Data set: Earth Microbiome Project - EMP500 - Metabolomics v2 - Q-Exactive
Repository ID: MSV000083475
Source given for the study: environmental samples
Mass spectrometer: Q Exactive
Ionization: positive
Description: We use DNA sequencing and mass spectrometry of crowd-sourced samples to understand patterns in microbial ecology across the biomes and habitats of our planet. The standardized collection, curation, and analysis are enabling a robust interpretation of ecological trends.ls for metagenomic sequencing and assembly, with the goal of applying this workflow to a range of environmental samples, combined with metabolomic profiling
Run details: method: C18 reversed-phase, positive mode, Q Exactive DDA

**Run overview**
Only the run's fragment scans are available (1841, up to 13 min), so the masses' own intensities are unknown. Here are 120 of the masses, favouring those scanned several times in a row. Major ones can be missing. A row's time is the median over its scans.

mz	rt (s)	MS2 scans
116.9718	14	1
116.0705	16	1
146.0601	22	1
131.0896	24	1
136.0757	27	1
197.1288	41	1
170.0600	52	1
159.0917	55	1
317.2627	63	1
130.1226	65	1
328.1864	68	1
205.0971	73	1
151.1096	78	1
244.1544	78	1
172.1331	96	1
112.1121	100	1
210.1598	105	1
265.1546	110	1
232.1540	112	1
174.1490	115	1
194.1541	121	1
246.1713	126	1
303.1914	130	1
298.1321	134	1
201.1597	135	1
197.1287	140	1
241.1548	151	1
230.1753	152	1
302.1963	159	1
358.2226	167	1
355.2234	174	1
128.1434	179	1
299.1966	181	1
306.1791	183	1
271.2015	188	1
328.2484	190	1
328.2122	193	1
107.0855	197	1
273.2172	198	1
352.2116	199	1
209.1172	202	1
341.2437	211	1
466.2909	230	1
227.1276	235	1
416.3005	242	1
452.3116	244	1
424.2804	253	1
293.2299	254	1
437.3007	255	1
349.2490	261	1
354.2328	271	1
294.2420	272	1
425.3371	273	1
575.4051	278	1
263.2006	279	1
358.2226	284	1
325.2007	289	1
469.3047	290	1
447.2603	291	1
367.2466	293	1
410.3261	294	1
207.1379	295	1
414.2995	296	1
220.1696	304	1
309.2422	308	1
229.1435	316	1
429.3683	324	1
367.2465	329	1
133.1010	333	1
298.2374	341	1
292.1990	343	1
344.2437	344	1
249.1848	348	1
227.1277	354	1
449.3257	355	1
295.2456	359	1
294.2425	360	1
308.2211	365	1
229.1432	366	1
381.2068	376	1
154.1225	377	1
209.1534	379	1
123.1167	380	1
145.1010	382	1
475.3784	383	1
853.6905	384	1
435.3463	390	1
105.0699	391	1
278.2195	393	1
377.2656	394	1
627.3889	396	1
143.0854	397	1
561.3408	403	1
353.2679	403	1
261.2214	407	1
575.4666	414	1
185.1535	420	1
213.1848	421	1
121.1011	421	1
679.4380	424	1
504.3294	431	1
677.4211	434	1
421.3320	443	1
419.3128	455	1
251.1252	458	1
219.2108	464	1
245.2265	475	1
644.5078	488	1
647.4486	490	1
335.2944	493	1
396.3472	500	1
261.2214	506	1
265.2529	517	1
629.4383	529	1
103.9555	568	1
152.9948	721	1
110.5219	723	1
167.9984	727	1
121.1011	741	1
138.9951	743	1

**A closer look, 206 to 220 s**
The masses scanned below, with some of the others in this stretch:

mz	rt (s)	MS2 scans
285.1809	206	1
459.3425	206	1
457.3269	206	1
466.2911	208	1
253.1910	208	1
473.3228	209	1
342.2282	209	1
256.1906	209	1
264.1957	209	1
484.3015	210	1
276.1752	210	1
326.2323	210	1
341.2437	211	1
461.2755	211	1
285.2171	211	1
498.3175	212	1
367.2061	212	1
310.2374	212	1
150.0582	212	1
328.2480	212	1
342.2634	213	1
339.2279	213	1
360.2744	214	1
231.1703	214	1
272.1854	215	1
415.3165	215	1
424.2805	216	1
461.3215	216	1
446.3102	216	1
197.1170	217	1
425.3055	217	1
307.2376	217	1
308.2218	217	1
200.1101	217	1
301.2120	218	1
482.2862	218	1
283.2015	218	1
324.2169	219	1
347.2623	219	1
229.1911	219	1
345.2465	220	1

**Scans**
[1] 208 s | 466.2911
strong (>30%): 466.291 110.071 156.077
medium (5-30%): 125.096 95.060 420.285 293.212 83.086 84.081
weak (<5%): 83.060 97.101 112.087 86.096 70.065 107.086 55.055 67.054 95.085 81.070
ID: Tentative composition C24H40N3O6+. Confidence 0.64.
Assigned peaks:
70.065 C4H8N+
83.060 C4H7N2+
83.086 C6H11+
84.081 C5H10N+
86.096 C5H12N+
95.060 C5H7N2+
97.101 C7H13+
110.071 C5H8N3+
112.087 C5H10N3+
125.096 C8H13O+
156.077 C6H10N3O2+
293.212 C18H29O3+
420.285 C23H38N3O4+ loss of CH2O2
466.291 C24H40N3O6+ precursor

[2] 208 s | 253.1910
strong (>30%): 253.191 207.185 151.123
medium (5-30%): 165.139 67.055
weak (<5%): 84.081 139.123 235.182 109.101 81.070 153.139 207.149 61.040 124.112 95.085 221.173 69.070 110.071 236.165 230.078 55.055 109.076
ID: The ion is C14H25N2O2+. Confidence 0.90.
Assigned peaks:
67.055 C5H7+
81.070 C6H9+
84.081 C5H10N+
95.085 C7H11+
109.101 C8H13+
124.112 C8H14N+
139.123 C8H15N2+
151.123 C9H15N2+
153.139 C9H17N2+
165.139 C10H17N2+ loss of C4H8O2
207.149 C12H19N2O+ loss of C2H6O
207.185 C13H23N2+ loss of CH2O2
253.191 C14H25N2O2+ precursor

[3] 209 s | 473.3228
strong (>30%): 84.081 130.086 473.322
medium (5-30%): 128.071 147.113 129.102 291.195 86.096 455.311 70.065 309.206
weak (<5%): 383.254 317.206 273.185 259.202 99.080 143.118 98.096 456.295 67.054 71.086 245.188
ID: Level 4: C24H44N2O7 | [M+H]+.
Assigned peaks:
70.065 C4H8N+
84.081 C5H10N+
86.096 C5H12N+
99.080 C6H11O+
128.071 C6H10NO2+
129.102 C6H13N2O+
130.086 C6H12NO2+
147.113 C6H15N2O2+
259.202 C13H27N2O3+
309.206 C18H29O4+
317.206 C15H29N2O5+
383.254 C20H35N2O5+ loss of C4H10O2
455.311 C24H43N2O6+ loss of H2O
473.322 C24H45N2O7+ precursor

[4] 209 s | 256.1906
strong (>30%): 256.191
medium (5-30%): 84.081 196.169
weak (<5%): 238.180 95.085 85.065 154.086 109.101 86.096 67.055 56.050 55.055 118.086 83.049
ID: The ion is C14H26NO3+. Confidence 0.99.
Assigned peaks:
84.081 C5H10N+
85.065 C5H9O+
95.085 C7H11+
196.169 C12H22NO+ loss of C2H4O2
238.180 C14H24NO2+ loss of H2O
256.191 C14H26NO3+ precursor

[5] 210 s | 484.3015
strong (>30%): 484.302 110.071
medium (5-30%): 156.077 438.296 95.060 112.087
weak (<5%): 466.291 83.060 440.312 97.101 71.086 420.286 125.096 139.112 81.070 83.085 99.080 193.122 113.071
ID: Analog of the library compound (CCCCCCCCCCCC(=O)NC(Cc1c[nH]cn1)C(=O)O); mass difference +146.0579, +C6H10O4. Likely C24H41N3O7, observed as [M+H]+. The scaffold is a hypothesis.
Assigned peaks:
71.086 C5H11+
81.070 C6H9+
83.060 C4H7N2+
95.060 C5H7N2+
110.071 C5H8N3+
112.087 C5H10N3+
156.077 C6H10N3O2+
438.296 C23H40N3O5+ loss of CH2O2
466.291 C24H40N3O6+ loss of H2O
484.302 C24H42N3O7+ precursor

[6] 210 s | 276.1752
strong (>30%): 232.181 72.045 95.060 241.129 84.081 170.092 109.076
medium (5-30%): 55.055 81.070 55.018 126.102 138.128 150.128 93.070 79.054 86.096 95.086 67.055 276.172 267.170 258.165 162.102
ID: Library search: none. No formula scored well. Neutral losses: H2O to 258.165. Small ions: 138.128 C9H16N+, 126.102 C6H12N3+, 95.086 C7H11+, 93.070 C7H9+, 86.096 C5H12N+, 84.081 C5H10N+, 81.070 C6H9+, 79.054 C6H7+, 72.045 C3H6NO+, 67.055 C5H7+, 55.055 C4H7+, 55.018 C3H3O+. Possible markers: 84.081 (lysine or pipecolate immonium).

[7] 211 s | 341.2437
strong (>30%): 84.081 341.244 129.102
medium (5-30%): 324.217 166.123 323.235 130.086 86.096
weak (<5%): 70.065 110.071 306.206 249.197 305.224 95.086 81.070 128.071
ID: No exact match. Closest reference: FA 12:2 amide of lysine ([M+H]+ 325.2486), shifted by +15.9949 (+O). Formula C18H32N2O4, [M+H]+. The scaffold is a hypothesis.
Assigned peaks:
81.070 C6H9+
84.081 C5H10N+
86.096 C5H12N+
95.086 C7H11+
128.071 C6H10NO2+
129.102 C6H13N2O+
130.086 C6H12NO2+
324.217 C18H30NO4+ loss of NH3
341.244 C18H33N2O4+ precursor

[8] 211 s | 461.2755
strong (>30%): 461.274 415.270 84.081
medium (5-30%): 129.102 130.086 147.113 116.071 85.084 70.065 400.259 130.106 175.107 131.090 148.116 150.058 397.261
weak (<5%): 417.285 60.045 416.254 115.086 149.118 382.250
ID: C24H37N4O5+; most likely C24H36N4O5 as [M+H]+. No structure assigned. Confidence 0.77.
Assigned peaks:
60.045 C2H6NO+
70.065 C4H8N+
84.081 C5H10N+
115.086 C5H11N2O+
116.071 C5H10NO2+
129.102 C6H13N2O+
130.086 C6H12NO2+
147.113 C6H15N2O2+
175.107 C7H15N2O3+
397.261 C23H33N4O2+ loss of CH2O2 + H2O
400.259 C23H34N3O3+ loss of CH3NO2
415.270 C23H35N4O3+ loss of CH2O2
416.254 C23H34N3O4+ loss of CH3NO
417.285 C23H37N4O3+ loss of CO2
461.274 C24H37N4O5+ precursor

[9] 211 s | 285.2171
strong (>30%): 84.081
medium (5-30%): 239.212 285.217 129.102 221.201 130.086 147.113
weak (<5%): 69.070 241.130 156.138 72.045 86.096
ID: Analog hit: Lys-C9:0 | CCCCCCCCC(=O)NC(CCCCN)C(=O)O | [M+H]+ | delta -2.0157 | -H2. Formula C15H28N2O3, [M+H]+. The formula is firmer than the structure.
Assigned peaks:
69.070 C5H9+
84.081 C5H10N+
129.102 C6H13N2O+
130.086 C6H12NO2+
147.113 C6H15N2O2+
156.138 C9H18NO+
239.212 C14H27N2O+ loss of CH2O2
285.217 C15H29N2O3+ precursor

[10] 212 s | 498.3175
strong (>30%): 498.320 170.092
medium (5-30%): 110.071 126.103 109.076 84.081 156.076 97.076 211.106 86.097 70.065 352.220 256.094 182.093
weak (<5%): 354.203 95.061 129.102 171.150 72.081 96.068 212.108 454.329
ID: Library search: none. Formula candidates: C25H44N3O7+, score 0.21. Small ions: 171.150 C9H19N2O+, 170.092 C7H12N3O2+, 129.102 C6H13N2O+, 126.103 C6H12N3+, 110.071 C5H8N3+, 109.076 C6H9N2+, 97.076 C5H9N2+, 95.061 C5H7N2+, 86.097 C5H12N+, 84.081 C5H10N+, 72.081 C4H10N+, 70.065 C4H8N+. Possible markers: 110.071 (histidine immonium), 86.097 (leucine or isoleucine immonium), 84.081 (lysine or pipecolate immonium).

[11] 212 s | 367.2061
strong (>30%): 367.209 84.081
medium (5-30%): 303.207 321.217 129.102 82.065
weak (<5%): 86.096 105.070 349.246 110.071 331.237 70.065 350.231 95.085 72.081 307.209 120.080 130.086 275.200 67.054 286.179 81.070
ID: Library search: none. No formula scored well. Small ions: 129.102 C6H13N2O+, 110.071 C5H8N3+, 105.070 C8H9+, 95.085 C7H11+, 86.096 C5H12N+, 84.081 C5H10N+, 82.065 C5H8N+, 72.081 C4H10N+, 70.065 C4H8N+. Possible markers: 84.081 (lysine or pipecolate immonium).

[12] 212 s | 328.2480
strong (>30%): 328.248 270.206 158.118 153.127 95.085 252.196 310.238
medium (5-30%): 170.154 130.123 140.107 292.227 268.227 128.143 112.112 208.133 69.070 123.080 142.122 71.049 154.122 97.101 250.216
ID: The ion is C18H34NO4+. Confidence 0.99.
Assigned peaks:
69.070 C5H9+
71.049 C4H7O+
95.085 C7H11+
97.101 C7H13+
112.112 C7H14N+
123.080 C8H11O+
128.143 C8H18N+
130.123 C7H16NO+
140.107 C8H14NO+
142.122 C8H16NO+
153.127 C10H17O+
154.122 C9H16NO+
158.118 C8H16NO2+
170.154 C10H20NO+
250.216 C16H28NO+ loss of C2H6O3
252.196 C15H26NO2+ loss of C3H8O2
268.227 C16H30NO2+ loss of C2H4O2
270.206 C15H28NO3+ loss of C3H6O
292.227 C18H30NO2+ loss of 2 H2O
310.238 C18H32NO3+ loss of H2O
328.248 C18H34NO4+ precursor

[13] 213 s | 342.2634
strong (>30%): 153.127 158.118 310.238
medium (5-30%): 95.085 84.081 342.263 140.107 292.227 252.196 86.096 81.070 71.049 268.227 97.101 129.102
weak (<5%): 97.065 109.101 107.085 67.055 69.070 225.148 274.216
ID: Tentative composition C19H36NO4+. Confidence 0.80.
Assigned peaks:
71.049 C4H7O+
81.070 C6H9+
84.081 C5H10N+
86.096 C5H12N+
95.085 C7H11+
97.065 C6H9O+
97.101 C7H13+
107.085 C8H11+
109.101 C8H13+
140.107 C8H14NO+
153.127 C10H17O+
158.118 C8H16NO2+
252.196 C15H26NO2+ loss of C4H10O2
268.227 C16H30NO2+ loss of C3H6O2
292.227 C18H30NO2+
310.238 C18H32NO3+ loss of CH4O
342.263 C19H36NO4+ precursor

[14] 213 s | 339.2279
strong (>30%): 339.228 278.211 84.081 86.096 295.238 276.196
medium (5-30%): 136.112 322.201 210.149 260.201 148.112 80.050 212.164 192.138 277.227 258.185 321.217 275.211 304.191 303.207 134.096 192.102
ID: C18H31N2O4+; most likely C18H30N2O4 as [M+H]+. No structure assigned. Confidence 0.83. Likely class: Carboxylic acids and derivatives.
Assigned peaks:
80.050 C5H6N+
84.081 C5H10N+
86.096 C5H12N+
134.096 C9H12N+
136.112 C9H14N+
148.112 C10H14N+
192.102 C11H14NO2+
192.138 C12H18NO+
210.149 C12H20NO2+
212.164 C12H22NO2+
258.185 C17H24NO+
260.201 C17H26NO+ loss of CH5NO3
275.211 C17H27N2O+ loss of CH2O2 + H2O
276.196 C17H26NO2+ loss of CH5NO2
277.227 C17H29N2O+ loss of CH2O3
278.211 C17H28NO2+ loss of CH3NO2
295.238 C17H31N2O2+ loss of CO2
303.207 C18H27N2O2+ loss of 2 H2O
304.191 C18H26NO3+ loss of H2O + NH3
321.217 C18H29N2O3+ loss of H2O
322.201 C18H28NO4+ loss of NH3
339.228 C18H31N2O4+ precursor

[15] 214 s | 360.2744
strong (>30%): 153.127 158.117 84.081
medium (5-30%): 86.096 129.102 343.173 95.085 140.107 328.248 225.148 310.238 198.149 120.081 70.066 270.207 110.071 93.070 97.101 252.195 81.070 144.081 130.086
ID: Tentative composition C19H38NO5+. Confidence 0.84.
Assigned peaks:
70.066 C4H8N+
81.070 C6H9+
84.081 C5H10N+
86.096 C5H12N+
93.070 C7H9+
95.085 C7H11+
97.101 C7H13+
120.081 C8H10N+
130.086 C6H12NO2+
140.107 C8H14NO+
144.081 C10H10N+
153.127 C10H17O+
158.117 C8H16NO2+
198.149 C11H20NO2+
270.207 C15H28NO3+ loss of C4H10O2
310.238 C18H32NO3+
328.248 C18H34NO4+ loss of CH4O

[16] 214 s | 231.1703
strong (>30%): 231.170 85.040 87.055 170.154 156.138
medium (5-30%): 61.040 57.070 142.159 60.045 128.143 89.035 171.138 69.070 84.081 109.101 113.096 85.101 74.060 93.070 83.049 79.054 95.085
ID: C11H23N2O3+; most likely C11H22N2O3 as [M+H]+. No structure assigned. Confidence 0.74.
Assigned peaks:
57.070 C4H9+
60.045 C2H6NO+
69.070 C5H9+
74.060 C3H8NO+
79.054 C6H7+
83.049 C5H7O+
84.081 C5H10N+
85.040 C3H5N2O+
85.101 C6H13+
87.055 C3H7N2O+
89.035 C2H5N2O2+
93.070 C7H9+
95.085 C7H11+
109.101 C8H13+
113.096 C7H13O+
128.143 C8H18N+
142.159 C9H20N+ loss of C2H3NO3
156.138 C9H18NO+ loss of C2H5NO2
170.154 C10H20NO+ loss of CH3NO2
171.138 C10H19O2+ loss of CH4N2O
231.170 C11H23N2O3+ precursor

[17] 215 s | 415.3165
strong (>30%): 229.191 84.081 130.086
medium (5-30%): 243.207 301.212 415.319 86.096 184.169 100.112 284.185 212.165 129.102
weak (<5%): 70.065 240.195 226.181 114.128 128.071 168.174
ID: C22H43N2O5+; most likely C22H42N2O5 as [M+H]+. No structure assigned. Confidence 0.82.
Assigned peaks:
70.065 C4H8N+
84.081 C5H10N+
86.096 C5H12N+
100.112 C6H14N+
114.128 C7H16N+
128.071 C6H10NO2+
129.102 C6H13N2O+
130.086 C6H12NO2+
184.169 C11H22NO+
212.165 C12H22NO2+
226.181 C13H24NO2+
229.191 C12H25N2O2+
240.195 C14H26NO2+
243.207 C13H27N2O2+
284.185 C15H26NO4+
301.212 C15H29N2O4+
415.319 C22H43N2O5+ precursor

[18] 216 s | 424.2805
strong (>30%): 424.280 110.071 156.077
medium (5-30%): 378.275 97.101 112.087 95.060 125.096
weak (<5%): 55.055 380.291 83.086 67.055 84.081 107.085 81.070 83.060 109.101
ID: Level 3: related to the [M+H-H2O]+ ion of 3-hydroxylauroyl histidine, CCCCCCCCCC(O)CC(=O)NC(Cc1c[nH]cn1)C(=O)O, with +C4H8O2 (+88.0524 Da). Ion formula C22H38N3O5+. Treat the relationship as a lead only.
Assigned peaks:
55.055 C4H7+
81.070 C6H9+
83.060 C4H7N2+
83.086 C6H11+
95.060 C5H7N2+
97.101 C7H13+
107.085 C8H11+
110.071 C5H8N3+
112.087 C5H10N3+
156.077 C6H10N3O2+
378.275 C21H36N3O3+ loss of CH2O2
380.291 C21H38N3O3+ loss of CO2
424.280 C22H38N3O5+ precursor

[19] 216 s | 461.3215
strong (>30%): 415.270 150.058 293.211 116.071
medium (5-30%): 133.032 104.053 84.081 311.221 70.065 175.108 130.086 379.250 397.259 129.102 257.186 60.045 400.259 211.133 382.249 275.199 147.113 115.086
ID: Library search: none. No formula scored well. Small ions: 147.113 C6H15N2O2+, 130.086 C6H12NO2+, 129.102 C6H13N2O+, 116.071 C5H10NO2+, 115.086 C5H11N2O+, 84.081 C5H10N+, 70.065 C4H8N+, 60.045 C2H6NO+. Possible markers: 84.081 (lysine or pipecolate immonium), 70.065 (proline immonium).

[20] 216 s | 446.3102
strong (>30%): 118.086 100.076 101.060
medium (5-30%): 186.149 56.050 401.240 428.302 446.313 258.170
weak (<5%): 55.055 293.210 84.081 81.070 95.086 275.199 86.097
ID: Tentatively the lipid CAR 16:1;O3 (C23H43NO7, [M+H]+). This scan alone may not settle the call. Confidence 0.51.
Assigned peaks:
55.055 C4H7+
56.050 C3H6N+
84.081 C5H10N+
100.076 C5H10NO+
101.060 C5H9O2+
118.086 C5H12NO2+
186.149 C10H20NO2+
258.170 C13H24NO4+
446.313 C23H44NO7+ precursor

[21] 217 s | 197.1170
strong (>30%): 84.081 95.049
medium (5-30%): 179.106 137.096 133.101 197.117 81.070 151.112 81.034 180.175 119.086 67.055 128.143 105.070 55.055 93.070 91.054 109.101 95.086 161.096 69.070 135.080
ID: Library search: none. No formula scored well. Neutral losses: H2O to 179.106, CH2O2 to 151.112, C2H4O2 to 137.096. Small ions: 151.112 C10H15O+, 137.096 C9H13O+, 135.080 C9H11O+, 119.086 C9H11+, 109.101 C8H13+, 105.070 C8H9+, 95.086 C7H11+, 95.049 C6H7O+, 93.070 C7H9+, 91.054 C7H7+, 81.070 C6H9+, 81.034 C5H5O+, 69.070 C5H9+, 67.055 C5H7+, 55.055 C4H7+.

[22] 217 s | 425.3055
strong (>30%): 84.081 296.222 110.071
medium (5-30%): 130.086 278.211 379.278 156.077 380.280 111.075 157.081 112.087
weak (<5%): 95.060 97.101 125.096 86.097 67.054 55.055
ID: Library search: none. No formula scored well. Small ions: 156.077 C6H10N3O2+, 130.086 C6H12NO2+, 112.087 C5H10N3+, 110.071 C5H8N3+, 84.081 C5H10N+. Possible markers: 110.071 (histidine immonium), 84.081 (lysine or pipecolate immonium).

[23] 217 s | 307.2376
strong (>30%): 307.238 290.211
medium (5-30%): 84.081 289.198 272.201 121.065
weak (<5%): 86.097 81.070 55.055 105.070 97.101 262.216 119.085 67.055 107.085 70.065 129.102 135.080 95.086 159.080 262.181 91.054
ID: The ion is C18H31N2O2+. Confidence 1.00.
Assigned peaks:
55.055 C4H7+
67.055 C5H7+
70.065 C4H8N+
81.070 C6H9+
84.081 C5H10N+
86.097 C5H12N+
97.101 C7H13+
105.070 C8H9+
107.085 C8H11+
119.085 C9H11+
121.065 C8H9O+
129.102 C6H13N2O+
262.216 C17H28NO+ loss of CH3NO
272.201 C18H26NO+ loss of H2O + NH3
290.211 C18H28NO2+ loss of NH3
307.238 C18H31N2O2+ precursor

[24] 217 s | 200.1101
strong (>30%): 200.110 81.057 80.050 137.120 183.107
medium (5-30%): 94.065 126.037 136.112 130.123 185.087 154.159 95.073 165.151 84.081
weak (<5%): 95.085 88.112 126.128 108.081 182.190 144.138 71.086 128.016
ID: C10H18NOS+; most likely C10H17NOS as [M+H]+. No structure assigned. Confidence 0.81.
Assigned peaks:
71.086 C5H11+
80.050 C5H6N+
84.081 C5H10N+
88.112 C5H14N+
94.065 C6H8N+
95.085 C7H11+
108.081 C7H10N+ loss of C3H8OS
126.037 C6H8NS+ loss of C4H10O
126.128 C8H16N+ loss of C2H2OS
128.016 C5H6NOS+ loss of C5H12
130.123 C7H16NO+ loss of C3H2S
136.112 C9H14N+ loss of CH4OS
200.110 C10H18NOS+ precursor

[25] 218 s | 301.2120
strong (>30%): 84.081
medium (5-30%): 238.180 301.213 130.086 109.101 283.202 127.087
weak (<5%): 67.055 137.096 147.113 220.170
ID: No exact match. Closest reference: Lys-C8:0, CCCCCCCC(=O)NC(CCCCN)C(=O)O ([M+H]+ 273.2173), shifted by +27.9949 (+CO). Ion C15H29N2O4+, neutral C15H28N2O4. Treat the relationship as a lead only.
Assigned peaks:
84.081 C5H10N+
109.101 C8H13+
130.086 C6H12NO2+
137.096 C9H13O+
147.113 C6H15N2O2+
238.180 C14H24NO2+ loss of CH5NO2
301.213 C15H29N2O4+ precursor

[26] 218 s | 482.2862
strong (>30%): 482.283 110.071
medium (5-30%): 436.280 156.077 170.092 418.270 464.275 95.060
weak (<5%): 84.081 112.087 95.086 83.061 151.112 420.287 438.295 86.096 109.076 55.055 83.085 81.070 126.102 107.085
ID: Tentative composition C24H40N3O7+. Confidence 0.66. Likely class: Carboxylic acids and derivatives.
Assigned peaks:
55.055 C4H7+
81.070 C6H9+
83.061 C4H7N2+
83.085 C6H11+
84.081 C5H10N+
86.096 C5H12N+
95.060 C5H7N2+
95.086 C7H11+
107.085 C8H11+
109.076 C6H9N2+
110.071 C5H8N3+
112.087 C5H10N3+
126.102 C6H12N3+
151.112 C10H15O+
156.077 C6H10N3O2+
170.092 C7H12N3O2+
418.270 C23H36N3O4+ loss of CH2O2 + H2O
420.287 C23H38N3O4+ loss of CH2O3
436.280 C23H38N3O5+ loss of CH2O2
464.275 C24H38N3O6+ loss of H2O
482.283 C24H40N3O7+ precursor

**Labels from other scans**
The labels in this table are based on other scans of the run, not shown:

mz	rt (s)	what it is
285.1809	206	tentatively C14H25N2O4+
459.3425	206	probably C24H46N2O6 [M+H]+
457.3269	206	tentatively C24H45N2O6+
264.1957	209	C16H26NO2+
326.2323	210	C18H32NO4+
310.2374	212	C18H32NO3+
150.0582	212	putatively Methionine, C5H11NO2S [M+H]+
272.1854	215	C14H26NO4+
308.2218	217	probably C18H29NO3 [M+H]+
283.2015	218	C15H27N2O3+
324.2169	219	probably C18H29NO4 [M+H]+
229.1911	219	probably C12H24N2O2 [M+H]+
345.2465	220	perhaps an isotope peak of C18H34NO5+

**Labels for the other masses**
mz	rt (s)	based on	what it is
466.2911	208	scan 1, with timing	probably [M+H-H2O]+ of the molecule that gives 484.3015 (C24H41N3O7)
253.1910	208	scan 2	C14H25N2O2+
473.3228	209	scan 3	probably C24H44N2O7 [M+H]+
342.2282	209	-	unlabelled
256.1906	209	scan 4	C14H26NO3+
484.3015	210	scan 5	probably C24H41N3O7 [M+H]+
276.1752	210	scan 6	unlabelled
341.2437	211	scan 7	probably C18H32N2O4 [M+H]+
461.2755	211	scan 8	probably C24H36N4O5 [M+H]+
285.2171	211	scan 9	probably C15H28N2O3 [M+H]+
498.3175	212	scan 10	unlabelled
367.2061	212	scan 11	unlabelled
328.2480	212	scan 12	C18H34NO4+
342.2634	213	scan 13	tentatively C19H36NO4+
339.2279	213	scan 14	probably C18H30N2O4 [M+H]+
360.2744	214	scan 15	tentatively C19H38NO5+
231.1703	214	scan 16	probably C11H22N2O3 [M+H]+
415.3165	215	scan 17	probably C22H42N2O5 [M+H]+
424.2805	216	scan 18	C22H38N3O5+
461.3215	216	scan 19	unlabelled
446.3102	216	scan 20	tentatively CAR 16:1;O3, C23H43NO7 [M+H]+
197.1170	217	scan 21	unlabelled
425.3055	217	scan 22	unlabelled
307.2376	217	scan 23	C18H31N2O2+
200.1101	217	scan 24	probably C10H17NOS [M+H]+
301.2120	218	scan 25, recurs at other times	probably C15H28N2O4 [M+H]+ (perhaps background, or a peak's tail)
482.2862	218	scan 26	tentatively C24H40N3O7+
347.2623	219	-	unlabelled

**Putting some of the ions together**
- At 210 s, 2 masses probably come from one molecule, C24H41N3O7: 484.3015 [M+H]+ and 466.2911 [M+H-H2O]+.